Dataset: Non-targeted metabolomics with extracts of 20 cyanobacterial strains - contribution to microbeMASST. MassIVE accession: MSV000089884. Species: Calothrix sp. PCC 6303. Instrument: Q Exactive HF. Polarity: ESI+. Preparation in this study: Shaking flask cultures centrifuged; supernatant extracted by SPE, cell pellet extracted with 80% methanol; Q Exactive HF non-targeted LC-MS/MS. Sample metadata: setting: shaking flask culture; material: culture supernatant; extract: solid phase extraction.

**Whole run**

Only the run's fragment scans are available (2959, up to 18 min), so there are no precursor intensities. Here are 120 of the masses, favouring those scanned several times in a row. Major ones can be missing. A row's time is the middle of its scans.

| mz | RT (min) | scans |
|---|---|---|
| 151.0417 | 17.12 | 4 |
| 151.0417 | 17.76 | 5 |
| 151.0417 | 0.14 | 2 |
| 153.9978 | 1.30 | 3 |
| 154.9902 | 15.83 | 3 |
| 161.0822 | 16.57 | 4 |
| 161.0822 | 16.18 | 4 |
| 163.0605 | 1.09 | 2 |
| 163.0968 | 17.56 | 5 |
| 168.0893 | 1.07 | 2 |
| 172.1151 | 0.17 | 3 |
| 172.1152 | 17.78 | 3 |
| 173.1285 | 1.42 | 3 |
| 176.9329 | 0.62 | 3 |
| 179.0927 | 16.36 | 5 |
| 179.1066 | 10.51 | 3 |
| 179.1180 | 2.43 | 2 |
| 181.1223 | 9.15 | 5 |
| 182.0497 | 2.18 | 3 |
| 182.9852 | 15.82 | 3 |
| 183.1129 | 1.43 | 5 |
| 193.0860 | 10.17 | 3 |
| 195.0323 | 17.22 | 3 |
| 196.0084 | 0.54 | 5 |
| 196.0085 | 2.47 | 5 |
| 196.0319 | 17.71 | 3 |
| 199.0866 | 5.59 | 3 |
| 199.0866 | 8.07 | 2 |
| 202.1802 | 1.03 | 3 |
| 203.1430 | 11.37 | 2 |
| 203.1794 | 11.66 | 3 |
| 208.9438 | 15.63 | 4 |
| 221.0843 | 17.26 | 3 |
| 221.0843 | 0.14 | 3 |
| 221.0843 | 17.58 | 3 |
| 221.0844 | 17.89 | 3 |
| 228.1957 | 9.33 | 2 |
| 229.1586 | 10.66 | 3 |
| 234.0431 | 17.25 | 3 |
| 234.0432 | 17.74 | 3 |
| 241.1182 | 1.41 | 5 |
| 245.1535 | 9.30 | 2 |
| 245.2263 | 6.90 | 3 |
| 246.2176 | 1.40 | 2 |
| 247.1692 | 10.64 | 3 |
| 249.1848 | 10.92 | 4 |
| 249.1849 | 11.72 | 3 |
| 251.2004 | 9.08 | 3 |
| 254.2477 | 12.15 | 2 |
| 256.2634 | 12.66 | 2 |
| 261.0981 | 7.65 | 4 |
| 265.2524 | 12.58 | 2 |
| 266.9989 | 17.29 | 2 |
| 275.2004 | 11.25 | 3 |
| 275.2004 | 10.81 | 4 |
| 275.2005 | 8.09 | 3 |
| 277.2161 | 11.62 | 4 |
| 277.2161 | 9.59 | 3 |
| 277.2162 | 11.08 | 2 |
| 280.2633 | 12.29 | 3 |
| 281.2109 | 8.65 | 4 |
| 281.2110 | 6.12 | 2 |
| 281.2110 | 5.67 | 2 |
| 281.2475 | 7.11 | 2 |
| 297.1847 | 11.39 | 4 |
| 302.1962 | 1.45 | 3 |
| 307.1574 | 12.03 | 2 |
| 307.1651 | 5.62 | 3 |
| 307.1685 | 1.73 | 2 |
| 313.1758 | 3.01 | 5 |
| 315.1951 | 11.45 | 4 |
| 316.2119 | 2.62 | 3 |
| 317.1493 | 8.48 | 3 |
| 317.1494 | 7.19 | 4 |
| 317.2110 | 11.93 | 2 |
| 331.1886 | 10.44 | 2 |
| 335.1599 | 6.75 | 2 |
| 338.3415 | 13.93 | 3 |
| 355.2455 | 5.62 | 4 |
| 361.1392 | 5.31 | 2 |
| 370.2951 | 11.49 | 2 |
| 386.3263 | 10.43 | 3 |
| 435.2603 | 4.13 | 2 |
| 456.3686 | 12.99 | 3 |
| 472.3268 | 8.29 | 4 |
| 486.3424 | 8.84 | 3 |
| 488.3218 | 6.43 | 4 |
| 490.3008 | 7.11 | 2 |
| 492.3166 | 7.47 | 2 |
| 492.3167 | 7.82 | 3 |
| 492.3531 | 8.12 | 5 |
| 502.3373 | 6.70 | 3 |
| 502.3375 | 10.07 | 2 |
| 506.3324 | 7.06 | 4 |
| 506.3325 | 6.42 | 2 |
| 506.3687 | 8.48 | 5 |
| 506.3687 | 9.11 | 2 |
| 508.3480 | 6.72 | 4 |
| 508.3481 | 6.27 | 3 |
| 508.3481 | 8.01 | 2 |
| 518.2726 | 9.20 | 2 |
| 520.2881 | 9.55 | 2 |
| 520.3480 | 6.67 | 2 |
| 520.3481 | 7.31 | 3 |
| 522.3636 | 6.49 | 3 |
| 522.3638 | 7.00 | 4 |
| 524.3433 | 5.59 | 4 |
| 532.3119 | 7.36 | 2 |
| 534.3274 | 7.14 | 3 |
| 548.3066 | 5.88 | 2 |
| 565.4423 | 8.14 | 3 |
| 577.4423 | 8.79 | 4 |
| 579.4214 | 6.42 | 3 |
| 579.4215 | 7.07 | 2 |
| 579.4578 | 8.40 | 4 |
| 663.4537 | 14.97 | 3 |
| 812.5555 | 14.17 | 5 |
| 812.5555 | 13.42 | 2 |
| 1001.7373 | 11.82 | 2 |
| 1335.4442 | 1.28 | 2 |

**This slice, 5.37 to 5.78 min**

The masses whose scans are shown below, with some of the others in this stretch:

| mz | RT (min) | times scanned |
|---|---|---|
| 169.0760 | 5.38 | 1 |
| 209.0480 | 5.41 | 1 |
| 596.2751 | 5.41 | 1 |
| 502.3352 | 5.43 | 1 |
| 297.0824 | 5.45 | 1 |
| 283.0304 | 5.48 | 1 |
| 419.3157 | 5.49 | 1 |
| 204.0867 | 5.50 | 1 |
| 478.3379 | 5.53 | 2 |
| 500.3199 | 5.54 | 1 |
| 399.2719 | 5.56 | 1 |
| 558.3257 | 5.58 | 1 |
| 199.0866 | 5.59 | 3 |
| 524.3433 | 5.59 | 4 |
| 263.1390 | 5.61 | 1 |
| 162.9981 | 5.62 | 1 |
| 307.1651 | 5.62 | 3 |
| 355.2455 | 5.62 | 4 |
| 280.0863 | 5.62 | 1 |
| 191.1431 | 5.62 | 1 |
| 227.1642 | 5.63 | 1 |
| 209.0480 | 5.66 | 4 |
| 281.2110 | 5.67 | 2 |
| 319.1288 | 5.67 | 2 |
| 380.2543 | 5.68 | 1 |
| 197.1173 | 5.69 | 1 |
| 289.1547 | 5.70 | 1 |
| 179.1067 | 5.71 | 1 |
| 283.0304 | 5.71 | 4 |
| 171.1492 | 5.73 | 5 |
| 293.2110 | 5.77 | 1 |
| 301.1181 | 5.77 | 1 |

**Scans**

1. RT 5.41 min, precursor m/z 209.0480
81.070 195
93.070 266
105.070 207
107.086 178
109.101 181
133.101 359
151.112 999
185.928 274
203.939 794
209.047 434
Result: Reads as inorganic or metal-containing ion. This scan alone may not settle the call. Estimated probability 0.78.

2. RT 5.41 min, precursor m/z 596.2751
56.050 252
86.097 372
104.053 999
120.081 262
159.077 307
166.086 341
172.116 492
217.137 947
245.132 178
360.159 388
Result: Likely formula C27H41N5O8S ([M+H]+, ion C27H42N5O8S+). Estimated probability 0.99. Class: Carboxylic acids and derivatives.
Structure candidates for C27H41N5O8S [M+H]+, most likely first:
0.19 CSCCC(N)C(=O)NC(CC(C)C)C(=O)NC(CC(=O)O)C(=O)NC(C)C(=O)NC(Cc1ccccc1)C(=O)O (in silico)
0.81 none of these
Peak assignments:
m/z 56.050 C3H6N+
m/z 86.097 C5H12N+
m/z 104.053 C4H10NS+
m/z 120.081 C8H10N+
m/z 159.077 C6H11N2O3+
m/z 166.086 C9H12NO2+
m/z 172.116 C9H18NS+
m/z 217.137 C10H21N2OS+
m/z 360.159 C15H26N3O5S+

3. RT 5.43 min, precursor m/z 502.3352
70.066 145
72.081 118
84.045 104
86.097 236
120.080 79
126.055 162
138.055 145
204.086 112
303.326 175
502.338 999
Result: By mass alone: 126.055 C6H8NO2+, 86.097 C5H12N+, 84.045 C4H6NO+, 72.081 C4H10N+, 70.066 C4H8N+. No formula scored well. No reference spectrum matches.

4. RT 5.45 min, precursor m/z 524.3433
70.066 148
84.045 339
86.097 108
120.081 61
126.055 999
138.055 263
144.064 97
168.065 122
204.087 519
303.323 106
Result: By mass alone: 138.055 C7H8NO2+, 126.055 C6H8NO2+, 120.081 C8H10N+, 86.097 C5H12N+, 84.045 C4H6NO+, 70.066 C4H8N+. No formula scored well. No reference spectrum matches.

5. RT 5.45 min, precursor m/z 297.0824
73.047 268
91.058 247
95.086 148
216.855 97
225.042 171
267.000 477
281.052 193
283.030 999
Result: Likely iron adduct ion: FeC10H25O4S+. Estimated probability 0.68.

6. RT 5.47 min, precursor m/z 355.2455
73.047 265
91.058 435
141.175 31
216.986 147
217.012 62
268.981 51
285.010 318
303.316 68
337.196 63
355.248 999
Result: Reads as siloxane background ion. Estimated probability 0.95.

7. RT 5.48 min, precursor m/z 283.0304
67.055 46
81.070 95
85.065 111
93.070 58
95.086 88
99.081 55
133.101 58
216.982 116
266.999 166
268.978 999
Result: Reads as inorganic or metal-containing ion. This scan alone may not settle the call. Estimated probability 0.78.

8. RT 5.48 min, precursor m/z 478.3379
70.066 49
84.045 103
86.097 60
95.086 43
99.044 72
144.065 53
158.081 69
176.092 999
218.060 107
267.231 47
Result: Ranked ion formulas (unconfirmed): C24H48NO8+ 0.56. Assuming C24H48NO8+: fragments: 176.092 C7H14NO4+, 158.081 C7H12NO3+, 99.044 C5H7O2+, 95.086 C7H11+. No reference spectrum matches.

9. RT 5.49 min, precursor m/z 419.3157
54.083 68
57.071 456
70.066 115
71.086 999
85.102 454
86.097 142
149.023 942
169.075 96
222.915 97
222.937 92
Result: By mass alone: 86.097 C5H12N+, 85.102 C6H13+, 71.086 C5H11+, 70.066 C4H8N+. No formula scored well. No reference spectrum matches.

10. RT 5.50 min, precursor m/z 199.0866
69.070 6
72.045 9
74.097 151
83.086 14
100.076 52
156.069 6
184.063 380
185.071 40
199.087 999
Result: Best ion formula, uncertain: C12H11N2O+. Estimated probability 0.72.
Structure candidates for C12H10N2O [M+H]+, most likely first:
0.20 1-Methoxy-9h-pyrido[3,4-b]indole, COc1nccc2c1[nH]c1ccccc12
0.06 3-methoxy-9H-pyrido[3,4-b]indole, COc1cc2c(cn1)[nH]c1ccccc12
0.74 none of these
Peak assignments:
m/z 184.063 C11H8N2O+•
m/z 185.071 C11H9N2O+
m/z 199.087 precursor

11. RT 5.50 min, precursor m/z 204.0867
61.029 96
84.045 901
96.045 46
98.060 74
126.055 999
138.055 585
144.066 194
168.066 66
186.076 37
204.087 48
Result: Composition C8H14NO5+; not identified further. Estimated probability 1.00. Class: Organooxygen compounds.
Peak assignments:
m/z 61.029 C2H5O2+
m/z 84.045 C4H6NO+
m/z 96.045 C5H6NO+
m/z 98.060 C5H8NO+
m/z 126.055 C6H8NO2+
m/z 138.055 C7H8NO2+
m/z 144.066 C6H10NO3+
m/z 168.066 C8H10NO3+
m/z 204.087 precursor

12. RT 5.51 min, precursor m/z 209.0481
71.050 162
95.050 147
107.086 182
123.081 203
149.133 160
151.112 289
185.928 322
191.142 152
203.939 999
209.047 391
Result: Reads as inorganic or metal-containing ion. This scan alone may not settle the call. Estimated probability 0.78.

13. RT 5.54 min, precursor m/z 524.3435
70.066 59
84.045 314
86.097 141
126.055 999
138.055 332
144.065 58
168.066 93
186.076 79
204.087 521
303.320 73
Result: Best ion formula, uncertain: C26H46N5O6+. Another ion of the same compound would help confirm this. Estimated probability 0.73.
Peak assignments:
m/z 70.066 C4H8N+
m/z 84.045 C4H6NO+
m/z 86.097 C5H12N+
m/z 126.055 C6H8NO2+
m/z 138.055 C7H8NO2+
m/z 144.065 C6H10NO3+
m/z 168.066 C8H10NO3+
m/z 186.076 C8H12NO4+
m/z 204.087 C8H14NO5+

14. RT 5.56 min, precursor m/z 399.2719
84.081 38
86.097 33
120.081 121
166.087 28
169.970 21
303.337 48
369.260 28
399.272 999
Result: By mass alone: 166.087 C9H12NO2+, 120.081 C8H10N+, 86.097 C5H12N+, 84.081 C5H10N+. No formula scored well. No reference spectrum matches.

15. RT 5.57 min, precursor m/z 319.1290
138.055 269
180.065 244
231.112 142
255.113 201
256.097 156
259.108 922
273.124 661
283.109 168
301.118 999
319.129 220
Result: Likely formula C16H18N2O5 ([M+H]+, ion C16H19N2O5+). Estimated probability 0.90.
Peak assignments:
m/z 138.055 C7H8NO2+
m/z 180.065 C9H10NO3+
m/z 255.113 C15H15N2O2+
m/z 256.097 C15H14NO3+
m/z 259.108 C14H15N2O3+
m/z 273.124 C15H17N2O3+
m/z 283.109 C16H15N2O3+
m/z 301.118 C16H17N2O4+
m/z 319.129 precursor

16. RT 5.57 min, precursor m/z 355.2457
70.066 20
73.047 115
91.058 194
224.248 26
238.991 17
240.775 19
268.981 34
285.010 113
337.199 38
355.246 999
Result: Reads as siloxane background ion. Estimated probability 0.95.

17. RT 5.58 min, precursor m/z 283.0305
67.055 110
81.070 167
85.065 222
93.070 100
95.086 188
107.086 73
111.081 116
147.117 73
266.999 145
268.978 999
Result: Reads as inorganic or metal-containing ion. This scan alone may not settle the call. Estimated probability 0.78.

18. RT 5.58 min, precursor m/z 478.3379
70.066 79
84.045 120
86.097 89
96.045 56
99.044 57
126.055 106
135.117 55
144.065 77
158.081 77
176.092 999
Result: By mass alone: 144.065 C6H10NO3+, 135.117 C10H15+, 126.055 C6H8NO2+, 99.044 C5H7O2+, 96.045 C5H6NO+, 86.097 C5H12N+, 84.045 C4H6NO+. Ranked ion formulas (unconfirmed): C24H48NO8+ 0.50. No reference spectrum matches.

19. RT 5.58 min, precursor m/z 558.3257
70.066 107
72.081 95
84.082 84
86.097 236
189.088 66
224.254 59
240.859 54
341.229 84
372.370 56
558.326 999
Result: By mass alone: 72.081 C4H10N+, 70.066 C4H8N+. No formula scored well. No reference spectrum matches.

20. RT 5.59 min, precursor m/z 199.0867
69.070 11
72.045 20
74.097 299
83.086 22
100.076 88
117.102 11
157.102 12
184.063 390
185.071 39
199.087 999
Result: Best ion formula, uncertain: C12H11N2O+. Estimated probability 0.72.
Structure candidates for C12H10N2O [M+H]+, most likely first:
0.20 1-Methoxy-9h-pyrido[3,4-b]indole, COc1nccc2c1[nH]c1ccccc12
0.06 3-methoxy-9H-pyrido[3,4-b]indole, COc1cc2c(cn1)[nH]c1ccccc12
0.74 none of these
Peak assignments:
m/z 72.045 C3H6NO+
m/z 184.063 C11H8N2O+•
m/z 185.071 C11H9N2O+
m/z 199.087 precursor

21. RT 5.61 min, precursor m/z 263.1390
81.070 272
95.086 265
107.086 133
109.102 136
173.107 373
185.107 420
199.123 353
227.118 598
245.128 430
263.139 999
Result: Likely formula C14H18N2O3 ([M+H]+, ion C14H19N2O3+). Estimated probability 0.84.
Peak assignments:
m/z 81.070 C6H9+
m/z 95.086 C7H11+
m/z 107.086 C8H11+
m/z 109.102 C8H13+
m/z 173.107 C11H13N2+
m/z 185.107 C12H13N2+
m/z 199.123 C13H15N2+
m/z 227.118 C14H15N2O+
m/z 245.128 C14H17N2O2+
m/z 263.139 precursor

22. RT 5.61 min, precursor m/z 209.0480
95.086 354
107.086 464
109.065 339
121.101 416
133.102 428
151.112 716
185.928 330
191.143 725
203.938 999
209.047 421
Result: Reads as inorganic or metal-containing ion. This scan alone may not settle the call. Estimated probability 0.78.

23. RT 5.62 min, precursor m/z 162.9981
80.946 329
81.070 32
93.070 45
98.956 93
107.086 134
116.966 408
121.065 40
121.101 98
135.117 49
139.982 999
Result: Reads as inorganic or metal-containing ion. This scan alone may not settle the call. Estimated probability 0.78.

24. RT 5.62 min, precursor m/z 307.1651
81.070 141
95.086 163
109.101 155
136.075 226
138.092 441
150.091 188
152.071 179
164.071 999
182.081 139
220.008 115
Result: Best ion formula, uncertain: C16H23N2O4+. Estimated probability 0.72.
Peak assignments:
m/z 81.070 C6H9+
m/z 95.086 C7H11+
m/z 109.101 C8H13+
m/z 136.075 C8H10NO+
m/z 138.092 C8H12NO+
m/z 150.091 C9H12NO+
m/z 152.071 C8H10NO2+
m/z 164.071 C9H10NO2+
m/z 182.081 C9H12NO3+

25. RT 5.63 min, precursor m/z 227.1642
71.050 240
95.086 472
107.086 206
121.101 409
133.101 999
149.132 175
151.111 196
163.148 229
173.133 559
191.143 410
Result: Mass differences fit 2 H2O to 191.143, 3 H2O to 173.133, CH2O2 + H2O to 163.148. By mass alone: 163.148 C12H19+, 149.132 C11H17+, 121.101 C9H13+, 107.086 C8H11+, 95.086 C7H11+, 71.050 C4H7O+. No formula scored well. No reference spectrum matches.

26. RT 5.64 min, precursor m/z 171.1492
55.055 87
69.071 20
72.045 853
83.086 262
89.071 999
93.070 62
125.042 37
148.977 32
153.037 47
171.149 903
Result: Likely formula C9H18N2O ([M+H]+, ion C9H19N2O+). Estimated probability 0.90.
Structure candidates for C9H18N2O [M+H]+, most likely first:
0.28 3-Cyclohexyl-1,1-dimethylurea, CN(C)C(=O)NC1CCCCC1
0.72 none of these
Peak assignments:
m/z 55.055 C4H7+
m/z 72.045 C3H6NO+
m/z 83.086 C6H11+
m/z 89.071 C3H9N2O+
m/z 93.070 C7H9+
m/z 171.149 precursor

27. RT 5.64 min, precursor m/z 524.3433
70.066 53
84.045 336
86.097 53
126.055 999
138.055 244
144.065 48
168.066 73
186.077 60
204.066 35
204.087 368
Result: Ranked ion formulas (unconfirmed): C25H50NO10+ 0.80. Assuming C25H50NO10+: fragment formulas: 204.087 C8H14NO5+, 186.077 C8H12NO4+, 168.066 C8H10NO3+. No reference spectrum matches.

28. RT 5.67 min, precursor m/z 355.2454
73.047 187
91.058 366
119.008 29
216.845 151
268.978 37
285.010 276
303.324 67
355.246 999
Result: Reads as siloxane background ion. Estimated probability 0.95.

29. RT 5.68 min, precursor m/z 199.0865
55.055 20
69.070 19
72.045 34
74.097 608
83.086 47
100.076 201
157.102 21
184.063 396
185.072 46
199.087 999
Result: Best ion formula, uncertain: C12H11N2O+.

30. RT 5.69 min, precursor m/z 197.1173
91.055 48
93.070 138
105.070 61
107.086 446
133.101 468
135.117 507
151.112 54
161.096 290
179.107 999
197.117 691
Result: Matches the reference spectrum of Loliolide. Formula C11H16O3, ion [M+H]+, structure CC1(C)CC(O)CC2(C)OC(=O)C=C12. (Organoheterocyclic compounds > Benzofurans).
Peak assignments:
m/z 91.055 C7H7+
m/z 93.070 C7H9+
m/z 105.070 C8H9+
m/z 107.086 C8H11+
m/z 133.101 C10H13+
m/z 135.117 C10H15+
m/z 151.112 C10H15O+
m/z 161.096 C11H13O+
m/z 179.107 C11H15O2+
m/z 197.117 precursor

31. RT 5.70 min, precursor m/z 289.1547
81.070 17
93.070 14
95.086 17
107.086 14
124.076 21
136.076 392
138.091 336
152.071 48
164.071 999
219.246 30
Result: Composition C16H21N2O3+; not identified further. Estimated probability 1.00.
Peak assignments:
m/z 136.076 C8H10NO+
m/z 138.091 C8H12NO+
m/z 152.071 C8H10NO2+
m/z 164.071 C9H10NO2+

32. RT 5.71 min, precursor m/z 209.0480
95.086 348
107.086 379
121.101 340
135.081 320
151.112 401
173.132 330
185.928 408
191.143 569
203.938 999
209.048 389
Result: Reads as inorganic or metal-containing ion. This scan alone may not settle the call. Estimated probability 0.78.

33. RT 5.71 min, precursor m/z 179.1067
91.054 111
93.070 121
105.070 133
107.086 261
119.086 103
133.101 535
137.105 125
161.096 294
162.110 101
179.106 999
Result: Elutes with scan 30, and the two masses fit one molecule, C11H16O3, as [M+H]+ there and [M+H-H2O]+ here. The ion is then C11H15O2+.
Structure candidates, most likely first:
0.19 Loliolide, CC1(C)CC(O)CC2(C)OC(=O)C=C12 as [M+H-H2O]+
0.04 4a,7-dimethyl-6,8a-dihydro-5H-chromen-2-one, CC1=CC2OC(=O)C=CC2(C)CC1 as [M+H]+
0.77 none of these
Peak assignments:
m/z 91.054 C7H7+
m/z 93.070 C7H9+
m/z 105.070 C8H9+
m/z 107.086 C8H11+
m/z 119.086 C9H11+
m/z 133.101 C10H13+
m/z 161.096 C11H13O+
m/z 179.106 precursor

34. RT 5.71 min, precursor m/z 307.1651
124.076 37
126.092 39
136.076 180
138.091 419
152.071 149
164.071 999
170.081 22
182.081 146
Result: Composition C16H23N2O4+; not identified further. Estimated probability 0.99.
Peak assignments:
m/z 136.076 C8H10NO+
m/z 138.091 C8H12NO+
m/z 152.071 C8H10NO2+
m/z 164.071 C9H10NO2+
m/z 182.081 C9H12NO3+

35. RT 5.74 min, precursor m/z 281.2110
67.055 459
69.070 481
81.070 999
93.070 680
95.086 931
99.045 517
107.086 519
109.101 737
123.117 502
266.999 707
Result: Likely formula C17H28O3 ([M+H]+, ion C17H29O3+). Estimated probability 0.80.
Peak assignments:
m/z 67.055 C5H7+
m/z 69.070 C5H9+
m/z 81.070 C6H9+
m/z 93.070 C7H9+
m/z 95.086 C7H11+
m/z 99.045 C5H7O2+
m/z 107.086 C8H11+
m/z 109.101 C8H13+
m/z 123.117 C9H15+

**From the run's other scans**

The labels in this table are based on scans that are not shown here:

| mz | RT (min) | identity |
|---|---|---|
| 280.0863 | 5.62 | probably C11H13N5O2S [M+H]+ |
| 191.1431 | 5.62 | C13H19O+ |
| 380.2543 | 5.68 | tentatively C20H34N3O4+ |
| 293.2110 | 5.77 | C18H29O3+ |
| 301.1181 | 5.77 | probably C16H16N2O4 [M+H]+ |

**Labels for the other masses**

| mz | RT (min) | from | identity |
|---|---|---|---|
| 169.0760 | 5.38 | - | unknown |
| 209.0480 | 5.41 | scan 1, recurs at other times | probably an inorganic or metal-containing ion (perhaps background, or a peak's tail) |
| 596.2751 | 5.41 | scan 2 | probably C27H41N5O8S [M+H]+ |
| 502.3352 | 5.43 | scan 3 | unknown |
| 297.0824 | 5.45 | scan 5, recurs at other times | probably an iron adduct ion (perhaps background, or a peak's tail) |
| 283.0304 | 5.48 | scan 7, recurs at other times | probably an inorganic or metal-containing ion (perhaps background, or a peak's tail) |
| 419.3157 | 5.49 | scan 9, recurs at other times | unknown (perhaps background, or a peak's tail) |
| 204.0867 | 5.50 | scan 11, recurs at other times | C8H14NO5+ (perhaps background, or a peak's tail) |
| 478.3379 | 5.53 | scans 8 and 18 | unknown |
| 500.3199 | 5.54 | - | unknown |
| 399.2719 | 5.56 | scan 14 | unknown |
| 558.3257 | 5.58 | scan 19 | unknown |
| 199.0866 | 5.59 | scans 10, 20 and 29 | tentatively C12H11N2O+ |
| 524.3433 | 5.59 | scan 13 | tentatively C26H46N5O6+ |
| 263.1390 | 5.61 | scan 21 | probably C14H18N2O3 [M+H]+ |
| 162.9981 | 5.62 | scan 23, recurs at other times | probably an inorganic or metal-containing ion (perhaps background, or a peak's tail) |
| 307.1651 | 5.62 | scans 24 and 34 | tentatively C16H23N2O4+ |
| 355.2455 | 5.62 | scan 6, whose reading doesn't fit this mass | unknown |
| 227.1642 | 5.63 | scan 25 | unknown |
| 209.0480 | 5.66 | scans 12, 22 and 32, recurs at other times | probably an inorganic or metal-containing ion (perhaps background, or a peak's tail) |
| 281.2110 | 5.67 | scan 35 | probably C17H28O3 [M+H]+ |
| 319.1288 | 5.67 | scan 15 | probably C16H18N2O5 [M+H]+ |
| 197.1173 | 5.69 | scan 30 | putatively Loliolide, C11H16O3 [M+H]+ |
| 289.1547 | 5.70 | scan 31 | C16H21N2O3+ |
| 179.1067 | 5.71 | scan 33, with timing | probably [M+H-H2O]+ of the molecule that gives 197.1173 (putatively Loliolide) |
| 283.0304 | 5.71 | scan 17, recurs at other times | probably an inorganic or metal-containing ion (perhaps background, or a peak's tail) |
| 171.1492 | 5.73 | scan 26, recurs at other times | probably C9H18N2O [M+H]+ (perhaps background, or a peak's tail) |

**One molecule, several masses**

- At 5.69 min, 2 masses probably come from one molecule, putatively Loliolide (C11H16O3): 197.1173 [M+H]+ and 179.1067 [M+H-H2O]+.